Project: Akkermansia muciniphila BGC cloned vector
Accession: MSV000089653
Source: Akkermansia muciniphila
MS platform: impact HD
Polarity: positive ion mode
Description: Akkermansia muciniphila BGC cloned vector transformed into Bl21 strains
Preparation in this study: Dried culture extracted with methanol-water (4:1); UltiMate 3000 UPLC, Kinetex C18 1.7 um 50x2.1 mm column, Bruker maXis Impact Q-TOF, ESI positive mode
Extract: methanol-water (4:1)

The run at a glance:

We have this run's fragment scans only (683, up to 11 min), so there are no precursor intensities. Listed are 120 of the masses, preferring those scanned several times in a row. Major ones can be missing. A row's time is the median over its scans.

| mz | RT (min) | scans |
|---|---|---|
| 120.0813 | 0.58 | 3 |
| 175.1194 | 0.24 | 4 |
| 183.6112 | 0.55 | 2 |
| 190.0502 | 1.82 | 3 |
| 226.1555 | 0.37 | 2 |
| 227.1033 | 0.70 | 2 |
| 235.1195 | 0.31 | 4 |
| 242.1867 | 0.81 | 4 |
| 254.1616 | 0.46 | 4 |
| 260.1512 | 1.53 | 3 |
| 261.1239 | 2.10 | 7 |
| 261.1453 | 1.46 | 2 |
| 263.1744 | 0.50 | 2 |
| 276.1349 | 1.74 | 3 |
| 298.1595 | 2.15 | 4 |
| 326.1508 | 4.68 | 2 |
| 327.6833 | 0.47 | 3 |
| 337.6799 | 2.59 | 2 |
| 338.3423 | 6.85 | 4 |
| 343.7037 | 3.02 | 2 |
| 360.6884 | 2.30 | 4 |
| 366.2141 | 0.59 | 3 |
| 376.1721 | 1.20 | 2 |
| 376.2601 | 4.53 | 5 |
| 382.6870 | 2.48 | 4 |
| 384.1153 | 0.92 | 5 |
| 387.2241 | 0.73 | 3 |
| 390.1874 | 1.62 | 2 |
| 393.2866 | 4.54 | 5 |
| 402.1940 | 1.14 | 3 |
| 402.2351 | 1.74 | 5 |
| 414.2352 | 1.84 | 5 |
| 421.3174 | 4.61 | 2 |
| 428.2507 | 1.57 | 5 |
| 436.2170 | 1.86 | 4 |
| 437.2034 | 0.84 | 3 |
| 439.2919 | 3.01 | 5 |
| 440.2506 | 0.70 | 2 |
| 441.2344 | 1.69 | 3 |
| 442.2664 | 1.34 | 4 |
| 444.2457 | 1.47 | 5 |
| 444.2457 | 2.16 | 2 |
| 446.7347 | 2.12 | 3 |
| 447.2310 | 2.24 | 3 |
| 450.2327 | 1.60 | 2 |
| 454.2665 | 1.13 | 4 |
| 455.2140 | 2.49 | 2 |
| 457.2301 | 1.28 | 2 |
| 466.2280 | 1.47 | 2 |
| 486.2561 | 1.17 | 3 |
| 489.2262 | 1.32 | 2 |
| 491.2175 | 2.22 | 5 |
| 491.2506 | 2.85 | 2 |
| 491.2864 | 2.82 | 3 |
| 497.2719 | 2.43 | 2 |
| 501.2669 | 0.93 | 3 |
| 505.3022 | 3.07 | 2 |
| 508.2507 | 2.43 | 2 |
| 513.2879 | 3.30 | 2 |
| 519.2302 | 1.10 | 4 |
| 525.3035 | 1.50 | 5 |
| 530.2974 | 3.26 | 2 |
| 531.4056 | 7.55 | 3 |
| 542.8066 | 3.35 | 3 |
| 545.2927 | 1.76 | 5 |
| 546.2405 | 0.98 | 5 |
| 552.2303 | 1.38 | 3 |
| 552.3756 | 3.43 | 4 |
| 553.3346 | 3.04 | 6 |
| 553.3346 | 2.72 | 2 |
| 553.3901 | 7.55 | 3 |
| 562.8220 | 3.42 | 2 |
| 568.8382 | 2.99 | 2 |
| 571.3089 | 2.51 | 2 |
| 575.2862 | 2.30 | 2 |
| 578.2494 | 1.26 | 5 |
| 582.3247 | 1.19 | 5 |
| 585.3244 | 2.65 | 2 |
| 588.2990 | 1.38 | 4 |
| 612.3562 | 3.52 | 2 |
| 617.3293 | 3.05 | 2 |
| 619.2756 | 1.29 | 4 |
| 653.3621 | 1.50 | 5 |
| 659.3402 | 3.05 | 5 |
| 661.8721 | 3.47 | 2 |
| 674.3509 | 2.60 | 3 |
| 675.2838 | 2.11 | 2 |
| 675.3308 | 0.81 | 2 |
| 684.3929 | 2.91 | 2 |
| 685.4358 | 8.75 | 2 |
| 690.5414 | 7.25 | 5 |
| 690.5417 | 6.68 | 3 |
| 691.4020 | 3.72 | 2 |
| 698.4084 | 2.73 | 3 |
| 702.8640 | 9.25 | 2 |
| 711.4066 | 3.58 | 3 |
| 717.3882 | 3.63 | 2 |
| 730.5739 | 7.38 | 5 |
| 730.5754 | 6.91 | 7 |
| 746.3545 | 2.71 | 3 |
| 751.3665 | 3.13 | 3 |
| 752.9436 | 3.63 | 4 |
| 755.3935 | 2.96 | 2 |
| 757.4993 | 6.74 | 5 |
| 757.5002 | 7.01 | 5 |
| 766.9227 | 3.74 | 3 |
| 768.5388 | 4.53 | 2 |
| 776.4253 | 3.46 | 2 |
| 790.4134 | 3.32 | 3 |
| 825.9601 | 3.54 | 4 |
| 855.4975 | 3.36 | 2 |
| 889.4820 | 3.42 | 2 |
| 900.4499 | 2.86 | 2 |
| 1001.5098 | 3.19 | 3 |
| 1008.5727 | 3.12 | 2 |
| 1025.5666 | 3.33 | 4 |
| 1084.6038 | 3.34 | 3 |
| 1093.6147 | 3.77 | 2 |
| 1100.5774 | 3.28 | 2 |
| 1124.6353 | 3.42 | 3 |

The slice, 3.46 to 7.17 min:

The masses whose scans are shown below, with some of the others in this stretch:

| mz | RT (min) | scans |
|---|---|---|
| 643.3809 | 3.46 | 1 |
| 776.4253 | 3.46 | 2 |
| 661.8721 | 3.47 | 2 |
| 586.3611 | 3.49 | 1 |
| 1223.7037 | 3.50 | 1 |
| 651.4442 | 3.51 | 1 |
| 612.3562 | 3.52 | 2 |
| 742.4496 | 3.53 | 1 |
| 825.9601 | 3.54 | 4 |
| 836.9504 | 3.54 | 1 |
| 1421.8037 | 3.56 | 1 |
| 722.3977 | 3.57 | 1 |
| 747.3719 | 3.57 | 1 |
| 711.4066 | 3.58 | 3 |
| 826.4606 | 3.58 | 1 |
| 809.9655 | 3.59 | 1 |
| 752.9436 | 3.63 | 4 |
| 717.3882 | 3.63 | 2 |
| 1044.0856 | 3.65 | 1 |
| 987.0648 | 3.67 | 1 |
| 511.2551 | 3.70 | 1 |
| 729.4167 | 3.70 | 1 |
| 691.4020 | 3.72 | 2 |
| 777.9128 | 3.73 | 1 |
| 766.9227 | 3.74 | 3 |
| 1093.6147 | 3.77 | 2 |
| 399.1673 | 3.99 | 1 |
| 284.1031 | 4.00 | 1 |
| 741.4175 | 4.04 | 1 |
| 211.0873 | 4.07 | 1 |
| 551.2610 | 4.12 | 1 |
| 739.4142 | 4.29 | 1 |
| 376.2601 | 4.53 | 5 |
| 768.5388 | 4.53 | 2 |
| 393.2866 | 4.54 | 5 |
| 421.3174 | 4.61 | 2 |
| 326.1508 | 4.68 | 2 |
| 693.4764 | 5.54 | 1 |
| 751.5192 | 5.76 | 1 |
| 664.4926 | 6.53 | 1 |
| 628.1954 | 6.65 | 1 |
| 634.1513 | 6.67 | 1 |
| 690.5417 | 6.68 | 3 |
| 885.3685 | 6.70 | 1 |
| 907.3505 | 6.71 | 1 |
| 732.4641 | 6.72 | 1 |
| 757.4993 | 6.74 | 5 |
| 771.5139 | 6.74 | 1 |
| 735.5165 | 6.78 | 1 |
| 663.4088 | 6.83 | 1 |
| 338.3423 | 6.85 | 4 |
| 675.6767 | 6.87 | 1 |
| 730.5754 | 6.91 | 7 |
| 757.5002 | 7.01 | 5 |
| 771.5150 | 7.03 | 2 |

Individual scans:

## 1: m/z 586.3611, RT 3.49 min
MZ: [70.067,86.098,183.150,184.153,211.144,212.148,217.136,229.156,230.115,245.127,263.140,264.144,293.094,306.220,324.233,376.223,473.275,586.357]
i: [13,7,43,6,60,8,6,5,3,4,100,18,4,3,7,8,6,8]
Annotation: Likely formula C31H47N5O6 ([M+H]+, ion C31H48N5O6+).
Ranked candidates for C31H47N5O6 [M+H]+: CC(C)CC(N)C(=O)N1CCCC1C(=O)NC(CC(C)C)C(=O)N1CCCC1C(=O)NC(Cc1ccccc1)C(=O)O: 0.27 | CCC(C)C(NC(=O)C1CCCN1C(=O)C(N)CC(C)C)C(=O)N1CCCC1C(=O)NC(Cc1ccccc1)C(=O)O (in silico): 0.06 | CCC(C)C(N)C(=O)N1CCCC1C(=O)NC(CC(C)C)C(=O)N1CCCC1C(=O)NC(Cc1ccccc1)C(=O)O (in silico): 0.03 | something else: 0.64
Annotated peaks: 86.098: C5H12N+ | 183.150: C10H19N2O+ | 211.144: C11H19N2O2+ | 229.156: C11H21N2O3+ | 263.140: C14H19N2O3+ | 293.094: C17H13N2O3+ | 324.233: C22H30NO+ | 376.223: C20H30N3O4+ | 586.357: C31H48N5O6+ precursor

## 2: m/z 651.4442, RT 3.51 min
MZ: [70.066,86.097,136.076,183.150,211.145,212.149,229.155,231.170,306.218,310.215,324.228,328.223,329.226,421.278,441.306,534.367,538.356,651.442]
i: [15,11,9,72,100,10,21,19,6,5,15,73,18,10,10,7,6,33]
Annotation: Likely formula C33H58N6O7 ([M+H]+, ion C33H59N6O7+).
Annotated peaks: 70.066: C4H8N+ | 86.097: C5H12N+ | 136.076: C8H10NO+ | 183.150: C10H19N2O+ | 211.145: C11H19N2O2+ | 229.155: C11H21N2O3+ | 306.218: C17H28N3O2+ | 310.215: C16H28N3O3+ | 421.278: C17H37N6O6+ | 441.306: C17H41N6O7+ | 534.367: C28H48N5O5+ | 651.442: C33H59N6O7+ precursor

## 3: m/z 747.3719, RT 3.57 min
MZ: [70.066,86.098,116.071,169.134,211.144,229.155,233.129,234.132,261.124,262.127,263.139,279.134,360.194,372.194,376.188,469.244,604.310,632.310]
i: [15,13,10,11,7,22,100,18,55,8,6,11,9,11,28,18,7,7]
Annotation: Likely formula C39H50N6O9 ([M+H]+, ion C39H51N6O9+).
Annotated peaks: 70.066: C4H8N+ | 116.071: C5H10NO2+ | 169.134: C9H17N2O+ | 229.155: C11H21N2O3+ | 233.129: C13H17N2O2+ | 261.124: C14H17N2O3+ | 263.139: C14H19N2O3+ | 279.134: C14H19N2O4+ | 360.194: C19H26N3O4+ | 372.194: C20H26N3O4+ | 376.188: C19H26N3O5+ | 632.310: C34H42N5O7+

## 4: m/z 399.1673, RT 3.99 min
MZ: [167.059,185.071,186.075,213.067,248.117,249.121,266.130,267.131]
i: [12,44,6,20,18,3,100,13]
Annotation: Likely formula C20H22N4O5 ([M+H]+, ion C20H23N4O5+).
Ranked candidates for C20H22N4O5 [M+H]+: CC(C)C(NC(=O)c1cc2c(cn1)[nH]c1ccccc12)C(=O)NC(CO)C(=O)O (in silico): 0.20 | something else: 0.80
Annotated peaks: 185.071: C11H9N2O+ | 213.067: C12H9N2O2+ | 248.117: C13H16N2O3+• | 266.130: C16H16N3O+

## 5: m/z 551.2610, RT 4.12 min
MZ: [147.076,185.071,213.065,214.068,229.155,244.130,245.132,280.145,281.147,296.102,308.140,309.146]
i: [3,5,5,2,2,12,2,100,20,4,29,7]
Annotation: Likely formula C28H34N6O6 ([M+H]+, ion C28H35N6O6+).
Annotated peaks: 185.071: C11H9N2O+ | 244.130: C10H18N3O4+ | 280.145: C17H18N3O+ | 308.140: C18H18N3O2+

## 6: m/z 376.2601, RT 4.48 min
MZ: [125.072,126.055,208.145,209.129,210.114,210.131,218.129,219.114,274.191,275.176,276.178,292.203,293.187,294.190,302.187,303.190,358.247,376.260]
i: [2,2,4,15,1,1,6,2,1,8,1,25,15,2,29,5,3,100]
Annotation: The ion is C21H34N3O3+.
Annotated peaks: 125.072: C6H9N2O+ | 126.055: C6H8NO2+ | 208.145: C11H18N3O+ | 209.129: C11H17N2O2+ | 218.129: C12H16N3O+ | 219.114: C12H15N2O2+ | 275.176: C16H23N2O2+ | 292.203: C16H26N3O2+ | 293.187: C16H25N2O3+ | 302.187: C17H24N3O2+ | 376.260: C21H34N3O3+ precursor

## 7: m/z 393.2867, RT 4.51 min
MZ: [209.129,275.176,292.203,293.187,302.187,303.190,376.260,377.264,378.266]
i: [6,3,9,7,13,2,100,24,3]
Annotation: [M+NH4]+ of C21H33N3O3; best candidate, uncertain: CC(C)(C)C(=O)Nc1cc(NC(=O)C(C)(C)C)cc(NC(=O)C(C)(C)C)c1.
Ranked candidates for C21H33N3O3 [M+NH4]+: CC(C)(C)C(=O)Nc1cc(NC(=O)C(C)(C)C)cc(NC(=O)C(C)(C)C)c1: 0.67 | N-[3,5-bis(2-methylbutanoylamino)phenyl]-2-methylbutanamide, CCC(C)C(=O)Nc1cc(NC(=O)C(C)CC)cc(NC(=O)C(C)CC)c1: 0.05 | something else: 0.28
Annotated peaks: 209.129: C11H17N2O2+ | 292.203: C16H26N3O2+ | 293.187: C16H25N2O3+ | 376.260: C21H34N3O3+

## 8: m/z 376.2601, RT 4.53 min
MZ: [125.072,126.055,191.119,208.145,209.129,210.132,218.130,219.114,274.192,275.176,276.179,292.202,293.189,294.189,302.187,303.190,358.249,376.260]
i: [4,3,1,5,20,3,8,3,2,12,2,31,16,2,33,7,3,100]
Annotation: Comes out with scan 7, and the two masses fit one molecule, C21H33N3O3, as [M+NH4]+ there and [M+H]+ here. That would make the ion C21H34N3O3+.
Annotated peaks: 125.072: C6H9N2O+ | 126.055: C6H8NO2+ | 208.145: C11H18N3O+ | 209.129: C11H17N2O2+ | 218.130: C12H16N3O+ | 219.114: C12H15N2O2+ | 274.192: C16H24N3O+ | 275.176: C16H23N2O2+ | 292.202: C16H26N3O2+ | 293.189: C16H25N2O3+ | 302.187: C17H24N3O2+ | 358.249: C21H32N3O2+ | 376.260: C21H34N3O3+ precursor

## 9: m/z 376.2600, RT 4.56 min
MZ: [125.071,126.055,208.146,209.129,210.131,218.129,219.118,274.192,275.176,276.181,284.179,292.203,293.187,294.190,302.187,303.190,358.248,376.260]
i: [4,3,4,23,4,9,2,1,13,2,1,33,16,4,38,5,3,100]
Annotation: Appears at about the same time as scan 7, and together they fit one molecule, C21H33N3O3, as [M+NH4]+ there and [M+H]+ here. That would make the ion C21H34N3O3+.
Annotated peaks: 125.071: C6H9N2O+ | 126.055: C6H8NO2+ | 208.146: C11H18N3O+ | 209.129: C11H17N2O2+ | 218.129: C12H16N3O+ | 275.176: C16H23N2O2+ | 292.203: C16H26N3O2+ | 293.187: C16H25N2O3+ | 302.187: C17H24N3O2+ | 376.260: C21H34N3O3+ precursor

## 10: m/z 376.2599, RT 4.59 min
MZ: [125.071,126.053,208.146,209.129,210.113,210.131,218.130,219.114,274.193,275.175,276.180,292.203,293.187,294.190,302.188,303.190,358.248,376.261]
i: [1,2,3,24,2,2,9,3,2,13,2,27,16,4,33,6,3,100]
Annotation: Comes out with scan 7, and together they fit one molecule, C21H33N3O3, as [M+NH4]+ there and [M+H]+ here. That would make the ion C21H34N3O3+.
Annotated peaks: 208.146: C11H18N3O+ | 209.129: C11H17N2O2+ | 210.113: C11H16NO3+ | 218.130: C12H16N3O+ | 219.114: C12H15N2O2+ | 274.193: C16H24N3O+ | 275.175: C16H23N2O2+ | 292.203: C16H26N3O2+ | 293.187: C16H25N2O3+ | 302.188: C17H24N3O2+ | 376.261: C21H34N3O3+ precursor

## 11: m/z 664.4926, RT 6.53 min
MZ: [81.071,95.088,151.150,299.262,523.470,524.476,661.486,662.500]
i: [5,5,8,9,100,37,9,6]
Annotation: The ion is C35H71NO8P+. This scan alone may not settle the call.

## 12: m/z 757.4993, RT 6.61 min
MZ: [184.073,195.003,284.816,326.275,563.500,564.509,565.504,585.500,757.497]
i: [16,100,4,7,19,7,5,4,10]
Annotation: Likely formula C39H75O10P ([M+Na]+, ion C39H75NaO10P+).
Annotated peaks: 195.003: C3H9NaO6P+ | 757.497: C39H75NaO10P+ precursor

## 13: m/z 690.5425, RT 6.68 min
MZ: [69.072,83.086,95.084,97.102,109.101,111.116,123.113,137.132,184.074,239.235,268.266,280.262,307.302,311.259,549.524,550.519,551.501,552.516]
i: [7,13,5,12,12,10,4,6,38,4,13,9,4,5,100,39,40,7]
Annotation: The ion is C38H77NO7P+.
Annotated peaks: 83.086: C6H11+ | 97.102: C7H13+ | 109.101: C8H13+ | 111.116: C8H15+ | 137.132: C10H17+ | 184.074: C5H15NO4P+ | 307.302: C21H39O+ | 311.259: C19H35O3+ | 549.524: C36H69O3+ | 550.519: C35H68NO3+

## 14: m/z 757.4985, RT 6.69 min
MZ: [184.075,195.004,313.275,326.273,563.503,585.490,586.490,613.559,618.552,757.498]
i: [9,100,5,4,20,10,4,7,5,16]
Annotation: Likely formula C39H75O10P ([M+Na]+, ion C39H75NaO10P+). Class: Glycerophospholipids.
Annotated peaks: 195.004: C3H9NaO6P+ | 313.275: C19H37O3+ | 757.498: C39H75NaO10P+ precursor

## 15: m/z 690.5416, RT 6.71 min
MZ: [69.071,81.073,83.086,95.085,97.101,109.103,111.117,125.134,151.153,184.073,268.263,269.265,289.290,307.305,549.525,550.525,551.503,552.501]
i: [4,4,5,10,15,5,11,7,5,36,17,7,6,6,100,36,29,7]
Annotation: The ion is C38H77NO7P+.
Annotated peaks: 83.086: C6H11+ | 95.085: C7H11+ | 97.101: C7H13+ | 111.117: C8H15+ | 125.134: C9H17+ | 184.073: C5H15NO4P+ | 289.290: C21H37+ | 549.525: C36H69O3+ | 551.503: C35H67O4+ | 552.501: C34H66NO4+

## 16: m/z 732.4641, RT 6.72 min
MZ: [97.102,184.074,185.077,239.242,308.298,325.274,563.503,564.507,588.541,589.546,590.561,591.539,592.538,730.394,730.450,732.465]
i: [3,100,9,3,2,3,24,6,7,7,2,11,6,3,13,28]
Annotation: Formula only (level 4): ion C41H67NO8P+; adduct uncertain.
Annotated peaks: 184.074: C5H15NO4P+ | 732.465: C41H67NO8P+ precursor

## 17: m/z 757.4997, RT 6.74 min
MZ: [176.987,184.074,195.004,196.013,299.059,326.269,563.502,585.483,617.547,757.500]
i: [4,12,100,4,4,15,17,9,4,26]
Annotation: Likely formula C39H75O10P ([M+Na]+, ion C39H75NaO10P+).
Annotated peaks: 195.004: C3H9NaO6P+ | 563.502: C34H68NaO4+ | 757.500: C39H75NaO10P+ precursor

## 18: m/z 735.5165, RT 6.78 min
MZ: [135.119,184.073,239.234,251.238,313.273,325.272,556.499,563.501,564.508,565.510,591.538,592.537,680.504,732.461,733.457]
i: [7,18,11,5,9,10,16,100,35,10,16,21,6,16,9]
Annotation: Appears at about the same time as scan 12, and together they fit one molecule, C39H75O10P, as [M+Na]+ there and [M+H]+ here. The ion is then C39H76O10P+.

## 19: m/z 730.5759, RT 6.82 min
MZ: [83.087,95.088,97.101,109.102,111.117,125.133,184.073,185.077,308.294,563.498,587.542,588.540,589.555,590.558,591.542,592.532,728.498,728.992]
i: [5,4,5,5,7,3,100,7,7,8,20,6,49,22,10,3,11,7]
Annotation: The ion is C41H81NO7P+.
Annotated peaks: 83.087: C6H11+ | 97.101: C7H13+ | 109.102: C8H13+ | 111.117: C8H15+ | 184.073: C5H15NO4P+ | 587.542: C39H71O3+ | 588.540: C38H70NO3+ | 589.555: C39H73O3+

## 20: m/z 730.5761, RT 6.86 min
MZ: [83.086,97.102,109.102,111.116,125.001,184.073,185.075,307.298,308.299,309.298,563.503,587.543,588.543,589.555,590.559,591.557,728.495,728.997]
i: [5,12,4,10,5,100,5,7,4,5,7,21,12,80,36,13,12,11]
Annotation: The ion is C41H81NO7P+.
Annotated peaks: 83.086: C6H11+ | 97.102: C7H13+ | 109.102: C8H13+ | 125.001: C2H6O4P+ | 184.073: C5H15NO4P+ | 563.503: C36H67O4+ | 587.543: C39H71O3+ | 589.555: C39H73O3+

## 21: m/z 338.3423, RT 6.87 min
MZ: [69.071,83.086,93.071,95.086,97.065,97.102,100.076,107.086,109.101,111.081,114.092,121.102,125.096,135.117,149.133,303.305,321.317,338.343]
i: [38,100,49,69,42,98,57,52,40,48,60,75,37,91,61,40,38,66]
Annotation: The ion is C22H44NO+.
Annotated peaks: 69.071: C5H9+ | 83.086: C6H11+ | 93.071: C7H9+ | 95.086: C7H11+ | 97.065: C6H9O+ | 97.102: C7H13+ | 100.076: C5H10NO+ | 107.086: C8H11+ | 109.101: C8H13+ | 111.081: C7H11O+ | 114.092: C6H12NO+ | 121.102: C9H13+ | 125.096: C8H13O+ | 135.117: C10H15+ | 149.133: C11H17+ | 303.305: C22H39+ | 321.317: C22H41O+ | 338.343: C22H44NO+ precursor

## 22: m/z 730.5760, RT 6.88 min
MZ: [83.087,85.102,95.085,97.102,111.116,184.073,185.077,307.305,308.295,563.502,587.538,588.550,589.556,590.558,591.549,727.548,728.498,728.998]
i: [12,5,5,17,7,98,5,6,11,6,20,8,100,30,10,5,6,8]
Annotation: The ion is C41H81NO7P+. Class: Glycerophospholipids.
Annotated peaks: 85.102: C6H13+ | 95.085: C7H11+ | 97.102: C7H13+ | 184.073: C5H15NO4P+ | 308.295: C20H38NO+ | 588.550: C35H75NO3P+ | 589.556: C39H73O3+ | 591.549: C35H76O4P+

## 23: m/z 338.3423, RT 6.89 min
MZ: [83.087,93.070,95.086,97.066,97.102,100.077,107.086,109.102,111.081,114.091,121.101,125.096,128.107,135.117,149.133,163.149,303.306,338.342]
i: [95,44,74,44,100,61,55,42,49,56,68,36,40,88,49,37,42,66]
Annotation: The ion is C22H44NO+.
Annotated peaks: 83.087: C6H11+ | 93.070: C7H9+ | 95.086: C7H11+ | 97.066: C6H9O+ | 97.102: C7H13+ | 100.077: C5H10NO+ | 107.086: C8H11+ | 109.102: C8H13+ | 111.081: C7H11O+ | 114.091: C6H12NO+ | 121.101: C9H13+ | 125.096: C8H13O+ | 128.107: C7H14NO+ | 135.117: C10H15+ | 149.133: C11H17+ | 163.149: C12H19+ | 303.306: C22H39+ | 338.342: C22H44NO+ precursor

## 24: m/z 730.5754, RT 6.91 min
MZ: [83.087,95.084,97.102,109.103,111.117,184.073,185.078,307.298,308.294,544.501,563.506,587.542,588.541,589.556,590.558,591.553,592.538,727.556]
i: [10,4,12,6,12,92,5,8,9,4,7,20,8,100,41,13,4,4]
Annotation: The ion is C41H81NO7P+.
Annotated peaks: 97.102: C7H13+ | 109.103: C8H13+ | 111.117: C8H15+ | 184.073: C5H15NO4P+ | 563.506: C36H67O4+ | 587.542: C39H71O3+ | 589.556: C39H73O3+

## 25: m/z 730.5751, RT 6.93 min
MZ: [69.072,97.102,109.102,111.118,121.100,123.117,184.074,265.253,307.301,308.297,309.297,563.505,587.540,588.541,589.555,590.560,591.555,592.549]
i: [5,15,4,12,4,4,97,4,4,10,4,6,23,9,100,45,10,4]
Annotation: The ion is C41H81NO7P+.
Annotated peaks: 97.102: C7H13+ | 111.118: C8H15+ | 123.117: C9H15+ | 184.074: C5H15NO4P+ | 307.301: C21H39O+ | 308.297: C20H38NO+ | 563.505: C36H67O4+ | 587.540: C39H71O3+ | 589.555: C39H73O3+

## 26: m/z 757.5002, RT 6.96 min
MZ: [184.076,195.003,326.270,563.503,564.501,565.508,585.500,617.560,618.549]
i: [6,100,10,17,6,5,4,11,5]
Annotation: Likely formula C39H75O10P ([M+Na]+, ion C39H75NaO10P+).
Annotated peaks: 195.003: C3H9NaO6P+

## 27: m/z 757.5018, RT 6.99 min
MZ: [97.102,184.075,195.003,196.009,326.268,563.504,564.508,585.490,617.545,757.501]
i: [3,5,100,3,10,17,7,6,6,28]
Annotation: Likely formula C39H75O10P ([M+Na]+, ion C39H75NaO10P+).
Annotated peaks: 195.003: C3H9NaO6P+ | 757.501: C39H75NaO10P+ precursor

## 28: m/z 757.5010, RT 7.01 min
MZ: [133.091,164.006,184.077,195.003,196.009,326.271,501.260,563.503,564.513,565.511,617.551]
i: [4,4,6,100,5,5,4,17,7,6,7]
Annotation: Likely formula C39H75O10P ([M+Na]+, ion C39H75NaO10P+).
Annotated peaks: 195.003: C3H9NaO6P+ | 617.551: C38H74NaO4+

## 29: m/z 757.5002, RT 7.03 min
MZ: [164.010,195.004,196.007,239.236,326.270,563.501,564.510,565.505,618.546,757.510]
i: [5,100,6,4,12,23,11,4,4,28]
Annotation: Likely formula C39H75O10P ([M+Na]+, ion C39H75NaO10P+).
Annotated peaks: 195.004: C3H9NaO6P+ | 563.501: C34H68NaO4+ | 757.510: C39H75NaO10P+ precursor

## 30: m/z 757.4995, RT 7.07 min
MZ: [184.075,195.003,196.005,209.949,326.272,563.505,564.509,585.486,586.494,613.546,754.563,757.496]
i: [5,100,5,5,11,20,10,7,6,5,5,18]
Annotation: Likely formula C39H75O10P ([M+Na]+, ion C39H75NaO10P+). Class: Glycerophospholipids.
Annotated peaks: 195.003: C3H9NaO6P+ | 585.486: C36H66NaO4+ | 757.496: C39H75NaO10P+ precursor

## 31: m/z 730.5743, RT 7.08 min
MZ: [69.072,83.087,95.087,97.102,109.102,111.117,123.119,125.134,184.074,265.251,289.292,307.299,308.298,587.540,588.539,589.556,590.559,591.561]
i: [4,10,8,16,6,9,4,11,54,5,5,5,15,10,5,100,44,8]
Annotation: The ion is C41H81NO7P+.
Annotated peaks: 83.087: C6H11+ | 95.087: C7H11+ | 97.102: C7H13+ | 109.102: C8H13+ | 111.117: C8H15+ | 184.074: C5H15NO4P+ | 307.299: C21H39O+ | 587.540: C39H71O3+ | 588.539: C38H70NO3+ | 589.556: C39H73O3+

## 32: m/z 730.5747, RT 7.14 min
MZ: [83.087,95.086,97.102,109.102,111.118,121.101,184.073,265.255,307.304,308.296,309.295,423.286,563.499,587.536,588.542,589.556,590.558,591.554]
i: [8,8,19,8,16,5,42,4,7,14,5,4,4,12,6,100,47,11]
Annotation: The ion is C41H81NO7P+. Class: Glycerophospholipids.
Annotated peaks: 95.086: C7H11+ | 97.102: C7H13+ | 109.102: C8H13+ | 111.118: C8H15+ | 121.101: C9H13+ | 308.296: C20H38NO+ | 589.556: C39H73O3+

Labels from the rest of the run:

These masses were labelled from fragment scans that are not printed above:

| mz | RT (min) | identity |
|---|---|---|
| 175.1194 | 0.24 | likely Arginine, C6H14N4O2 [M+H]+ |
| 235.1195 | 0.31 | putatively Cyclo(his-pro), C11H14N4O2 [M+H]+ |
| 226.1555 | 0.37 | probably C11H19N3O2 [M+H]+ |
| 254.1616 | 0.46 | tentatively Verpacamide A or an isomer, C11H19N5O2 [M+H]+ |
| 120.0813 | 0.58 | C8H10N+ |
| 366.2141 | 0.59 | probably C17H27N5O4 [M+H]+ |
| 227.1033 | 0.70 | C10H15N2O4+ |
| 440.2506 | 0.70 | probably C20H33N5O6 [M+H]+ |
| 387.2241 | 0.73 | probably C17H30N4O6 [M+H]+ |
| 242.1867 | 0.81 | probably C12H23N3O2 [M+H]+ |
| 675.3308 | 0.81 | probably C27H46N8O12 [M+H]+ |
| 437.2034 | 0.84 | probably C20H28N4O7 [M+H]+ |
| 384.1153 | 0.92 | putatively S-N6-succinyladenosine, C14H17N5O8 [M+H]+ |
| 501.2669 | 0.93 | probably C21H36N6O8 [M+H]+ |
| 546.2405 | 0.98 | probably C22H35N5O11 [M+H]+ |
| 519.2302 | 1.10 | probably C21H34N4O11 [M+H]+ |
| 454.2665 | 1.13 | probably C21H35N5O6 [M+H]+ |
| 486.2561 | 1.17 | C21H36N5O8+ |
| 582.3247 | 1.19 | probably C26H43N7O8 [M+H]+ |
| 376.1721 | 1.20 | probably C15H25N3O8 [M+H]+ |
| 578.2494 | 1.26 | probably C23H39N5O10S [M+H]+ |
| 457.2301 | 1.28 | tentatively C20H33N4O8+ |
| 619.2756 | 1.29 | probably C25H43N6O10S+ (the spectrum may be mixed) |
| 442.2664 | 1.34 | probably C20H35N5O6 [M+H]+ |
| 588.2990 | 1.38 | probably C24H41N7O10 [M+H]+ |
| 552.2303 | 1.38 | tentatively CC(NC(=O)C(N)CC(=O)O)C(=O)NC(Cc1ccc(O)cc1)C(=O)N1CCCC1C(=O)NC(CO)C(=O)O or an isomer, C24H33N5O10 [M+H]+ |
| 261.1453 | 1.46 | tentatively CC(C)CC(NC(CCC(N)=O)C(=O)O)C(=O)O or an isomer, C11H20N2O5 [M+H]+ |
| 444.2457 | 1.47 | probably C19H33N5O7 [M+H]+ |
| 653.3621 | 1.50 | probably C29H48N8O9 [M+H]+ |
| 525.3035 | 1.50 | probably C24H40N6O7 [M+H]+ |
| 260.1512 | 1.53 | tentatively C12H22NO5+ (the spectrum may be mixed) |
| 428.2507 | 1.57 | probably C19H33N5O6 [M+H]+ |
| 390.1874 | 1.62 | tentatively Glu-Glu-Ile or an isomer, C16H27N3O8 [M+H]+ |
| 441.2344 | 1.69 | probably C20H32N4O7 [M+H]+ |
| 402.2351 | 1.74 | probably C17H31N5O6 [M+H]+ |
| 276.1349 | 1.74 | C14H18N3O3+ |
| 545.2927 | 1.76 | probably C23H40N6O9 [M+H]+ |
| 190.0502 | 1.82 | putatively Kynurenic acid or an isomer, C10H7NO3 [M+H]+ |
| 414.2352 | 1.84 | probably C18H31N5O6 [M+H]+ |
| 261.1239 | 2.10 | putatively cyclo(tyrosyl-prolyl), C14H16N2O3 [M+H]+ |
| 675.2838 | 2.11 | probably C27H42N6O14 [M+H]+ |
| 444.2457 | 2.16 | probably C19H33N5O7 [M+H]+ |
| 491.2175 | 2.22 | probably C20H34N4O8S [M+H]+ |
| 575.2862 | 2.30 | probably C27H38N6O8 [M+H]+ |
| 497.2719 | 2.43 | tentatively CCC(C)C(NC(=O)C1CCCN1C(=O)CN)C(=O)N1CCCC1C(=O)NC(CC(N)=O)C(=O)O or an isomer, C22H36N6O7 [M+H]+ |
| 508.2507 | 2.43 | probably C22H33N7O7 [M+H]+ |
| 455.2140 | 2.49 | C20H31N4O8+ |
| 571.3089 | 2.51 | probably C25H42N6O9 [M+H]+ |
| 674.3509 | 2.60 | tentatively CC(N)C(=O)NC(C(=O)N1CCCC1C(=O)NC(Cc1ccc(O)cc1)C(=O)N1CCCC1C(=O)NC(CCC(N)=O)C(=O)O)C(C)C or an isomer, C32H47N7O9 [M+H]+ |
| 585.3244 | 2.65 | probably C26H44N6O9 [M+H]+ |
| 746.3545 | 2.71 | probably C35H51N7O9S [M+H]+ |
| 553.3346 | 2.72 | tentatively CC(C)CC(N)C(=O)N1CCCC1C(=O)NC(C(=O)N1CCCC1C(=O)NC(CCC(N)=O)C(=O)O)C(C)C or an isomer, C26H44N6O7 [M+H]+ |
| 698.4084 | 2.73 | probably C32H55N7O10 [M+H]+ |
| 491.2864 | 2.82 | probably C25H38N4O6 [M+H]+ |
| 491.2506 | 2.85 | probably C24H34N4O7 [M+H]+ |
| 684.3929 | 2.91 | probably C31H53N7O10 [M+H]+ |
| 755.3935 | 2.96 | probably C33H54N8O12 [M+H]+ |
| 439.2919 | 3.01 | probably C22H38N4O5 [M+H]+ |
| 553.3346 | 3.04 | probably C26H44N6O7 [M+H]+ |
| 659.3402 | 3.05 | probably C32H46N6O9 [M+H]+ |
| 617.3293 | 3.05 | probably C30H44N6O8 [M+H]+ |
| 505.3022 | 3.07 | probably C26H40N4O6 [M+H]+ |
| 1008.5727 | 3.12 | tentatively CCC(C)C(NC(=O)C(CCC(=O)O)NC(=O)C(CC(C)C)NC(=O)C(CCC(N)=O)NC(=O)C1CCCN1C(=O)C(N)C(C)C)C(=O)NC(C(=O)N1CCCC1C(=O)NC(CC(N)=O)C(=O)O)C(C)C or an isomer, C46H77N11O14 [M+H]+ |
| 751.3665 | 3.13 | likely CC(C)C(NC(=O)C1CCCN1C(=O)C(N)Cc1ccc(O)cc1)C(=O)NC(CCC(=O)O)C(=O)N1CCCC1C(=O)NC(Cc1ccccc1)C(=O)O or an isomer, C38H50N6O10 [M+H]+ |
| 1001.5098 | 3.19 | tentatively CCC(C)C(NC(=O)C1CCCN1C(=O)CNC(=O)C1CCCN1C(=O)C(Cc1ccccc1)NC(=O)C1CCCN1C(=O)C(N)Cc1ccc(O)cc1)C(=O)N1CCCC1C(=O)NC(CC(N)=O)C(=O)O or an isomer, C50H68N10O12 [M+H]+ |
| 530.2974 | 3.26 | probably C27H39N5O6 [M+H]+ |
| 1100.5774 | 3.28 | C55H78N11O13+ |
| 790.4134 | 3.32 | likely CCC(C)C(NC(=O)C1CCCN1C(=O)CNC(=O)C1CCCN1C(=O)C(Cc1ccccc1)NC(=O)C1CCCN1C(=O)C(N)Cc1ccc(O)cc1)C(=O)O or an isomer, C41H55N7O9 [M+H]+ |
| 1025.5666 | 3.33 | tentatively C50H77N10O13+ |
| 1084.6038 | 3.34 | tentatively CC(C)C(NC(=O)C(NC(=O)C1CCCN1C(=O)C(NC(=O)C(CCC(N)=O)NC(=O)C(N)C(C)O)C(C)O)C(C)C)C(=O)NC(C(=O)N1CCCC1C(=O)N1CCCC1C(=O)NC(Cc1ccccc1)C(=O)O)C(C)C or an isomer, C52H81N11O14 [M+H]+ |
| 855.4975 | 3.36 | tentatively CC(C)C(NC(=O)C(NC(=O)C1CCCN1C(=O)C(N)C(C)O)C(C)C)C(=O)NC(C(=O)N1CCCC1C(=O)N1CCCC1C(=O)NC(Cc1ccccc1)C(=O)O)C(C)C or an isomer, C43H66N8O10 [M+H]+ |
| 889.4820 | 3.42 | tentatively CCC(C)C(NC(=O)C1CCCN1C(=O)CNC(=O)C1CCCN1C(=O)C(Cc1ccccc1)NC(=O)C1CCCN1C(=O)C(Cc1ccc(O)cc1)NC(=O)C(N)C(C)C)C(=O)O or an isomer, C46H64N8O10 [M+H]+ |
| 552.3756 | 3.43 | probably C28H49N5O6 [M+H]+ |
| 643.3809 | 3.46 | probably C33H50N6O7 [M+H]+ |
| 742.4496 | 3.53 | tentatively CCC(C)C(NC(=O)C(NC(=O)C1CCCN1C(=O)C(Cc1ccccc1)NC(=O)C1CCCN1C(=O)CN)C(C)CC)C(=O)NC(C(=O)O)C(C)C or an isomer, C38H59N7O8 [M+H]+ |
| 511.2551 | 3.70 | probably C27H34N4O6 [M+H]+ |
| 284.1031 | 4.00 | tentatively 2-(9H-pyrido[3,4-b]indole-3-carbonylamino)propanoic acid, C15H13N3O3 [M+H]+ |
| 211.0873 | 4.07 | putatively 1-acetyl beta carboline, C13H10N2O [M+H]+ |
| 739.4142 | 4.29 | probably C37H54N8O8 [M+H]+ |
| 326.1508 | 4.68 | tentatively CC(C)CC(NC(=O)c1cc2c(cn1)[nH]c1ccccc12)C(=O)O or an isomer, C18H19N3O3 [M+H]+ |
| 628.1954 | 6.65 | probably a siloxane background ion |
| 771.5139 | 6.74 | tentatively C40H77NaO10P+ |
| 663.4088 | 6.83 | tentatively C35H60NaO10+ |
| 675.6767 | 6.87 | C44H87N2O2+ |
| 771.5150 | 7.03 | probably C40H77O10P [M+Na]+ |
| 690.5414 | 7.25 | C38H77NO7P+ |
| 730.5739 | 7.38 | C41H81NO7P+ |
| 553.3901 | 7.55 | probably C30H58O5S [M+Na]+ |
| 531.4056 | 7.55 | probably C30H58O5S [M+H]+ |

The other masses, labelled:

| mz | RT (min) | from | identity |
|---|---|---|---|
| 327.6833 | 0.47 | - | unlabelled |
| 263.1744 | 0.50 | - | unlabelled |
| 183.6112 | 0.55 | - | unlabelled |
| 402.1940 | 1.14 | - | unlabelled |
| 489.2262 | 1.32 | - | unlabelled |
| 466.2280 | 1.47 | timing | probably [M+Na]+ of the molecule that gives 444.2457 (C19H33N5O7) |
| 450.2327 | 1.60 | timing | probably [M+Na]+ of the molecule that gives 428.2507 (C19H33N5O6) |
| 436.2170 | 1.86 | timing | probably [M+Na]+ of the molecule that gives 414.2352 (C18H31N5O6) |
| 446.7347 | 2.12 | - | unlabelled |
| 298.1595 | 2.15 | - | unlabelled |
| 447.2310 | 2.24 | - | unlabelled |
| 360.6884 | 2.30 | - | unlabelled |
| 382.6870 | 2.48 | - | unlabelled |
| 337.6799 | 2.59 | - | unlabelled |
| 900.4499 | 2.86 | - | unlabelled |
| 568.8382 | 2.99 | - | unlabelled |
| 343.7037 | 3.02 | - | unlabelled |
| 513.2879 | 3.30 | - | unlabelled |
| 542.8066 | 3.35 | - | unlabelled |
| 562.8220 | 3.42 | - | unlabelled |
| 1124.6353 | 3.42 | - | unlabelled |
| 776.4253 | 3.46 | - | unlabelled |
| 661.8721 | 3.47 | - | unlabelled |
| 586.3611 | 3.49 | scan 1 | probably C31H47N5O6 [M+H]+ |
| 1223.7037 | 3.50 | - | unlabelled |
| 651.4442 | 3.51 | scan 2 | probably C33H58N6O7 [M+H]+ |
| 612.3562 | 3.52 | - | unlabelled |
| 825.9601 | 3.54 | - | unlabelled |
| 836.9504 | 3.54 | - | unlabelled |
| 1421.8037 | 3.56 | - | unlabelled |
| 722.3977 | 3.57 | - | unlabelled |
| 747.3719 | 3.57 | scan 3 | probably C39H50N6O9 [M+H]+ |
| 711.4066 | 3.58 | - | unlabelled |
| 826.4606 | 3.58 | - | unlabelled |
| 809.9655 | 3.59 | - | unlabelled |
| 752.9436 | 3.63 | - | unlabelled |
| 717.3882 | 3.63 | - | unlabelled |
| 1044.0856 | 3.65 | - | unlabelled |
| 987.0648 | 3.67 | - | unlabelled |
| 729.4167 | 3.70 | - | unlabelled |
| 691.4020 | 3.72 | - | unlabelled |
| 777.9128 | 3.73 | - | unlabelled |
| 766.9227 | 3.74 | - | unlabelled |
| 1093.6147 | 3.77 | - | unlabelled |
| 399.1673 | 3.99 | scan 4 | probably C20H22N4O5 [M+H]+ |
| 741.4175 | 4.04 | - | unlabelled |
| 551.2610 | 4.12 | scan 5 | probably C28H34N6O6 [M+H]+ |
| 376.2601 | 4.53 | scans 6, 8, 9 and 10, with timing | probably [M+H]+ of the molecule that gives 393.2866 (C21H33N3O3), usually a lab contaminant |
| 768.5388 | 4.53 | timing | probably [2M+NH4]+ of the molecule that gives 393.2866 (C21H33N3O3), usually a lab contaminant |
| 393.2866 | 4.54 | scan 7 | tentatively CC(C)(C)C(=O)Nc1cc(NC(=O)C(C)(C)C)cc(NC(=O)C(C)(C)C)c1, C21H33N3O3 [M+NH4]+, usually a lab contaminant |
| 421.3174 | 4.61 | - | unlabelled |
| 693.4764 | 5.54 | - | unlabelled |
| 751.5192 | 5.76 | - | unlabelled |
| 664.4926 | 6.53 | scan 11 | probably C35H71NO8P+ |
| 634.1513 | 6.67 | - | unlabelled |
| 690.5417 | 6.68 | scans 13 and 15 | C38H77NO7P+ |
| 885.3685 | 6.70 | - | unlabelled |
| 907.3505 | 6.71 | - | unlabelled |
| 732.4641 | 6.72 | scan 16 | C41H67NO8P+ |
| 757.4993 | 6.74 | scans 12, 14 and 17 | probably C39H75O10P [M+Na]+ |
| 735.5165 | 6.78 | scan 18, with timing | probably [M+H]+ of the molecule that gives 757.4993 (C39H75O10P) |
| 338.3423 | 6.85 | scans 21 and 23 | C22H44NO+ |
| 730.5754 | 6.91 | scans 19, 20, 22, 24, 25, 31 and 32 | C41H81NO7P+ |
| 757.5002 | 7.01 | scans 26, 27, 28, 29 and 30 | probably C39H75O10P [M+Na]+ |
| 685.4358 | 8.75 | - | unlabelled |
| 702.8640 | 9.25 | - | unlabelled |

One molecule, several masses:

- At 1.47 min, 2 masses probably come from one molecule, C19H33N5O7: 444.2457 [M+H]+ and 466.2280 [M+Na]+.
- At 1.57 min, 2 masses probably come from one molecule, C19H33N5O6: 428.2507 [M+H]+ and 450.2327 [M+Na]+.
- At 1.84 min, 2 masses probably come from one molecule, C18H31N5O6: 414.2352 [M+H]+ and 436.2170 [M+Na]+.
- At 4.54 min, 3 masses probably come from one molecule, tentatively CC(C)(C)C(=O)Nc1cc(NC(=O)C(C)(C)C)cc(NC(=O)C(C)(C)C)c1 (C21H33N3O3), usually a lab contaminant: 393.2866 [M+NH4]+, 376.2601 [M+H]+ and 768.5388 [2M+NH4]+.
- At 6.74 min, 2 masses probably come from one molecule, C39H75O10P: 757.4993 [M+Na]+ and 735.5165 [M+H]+.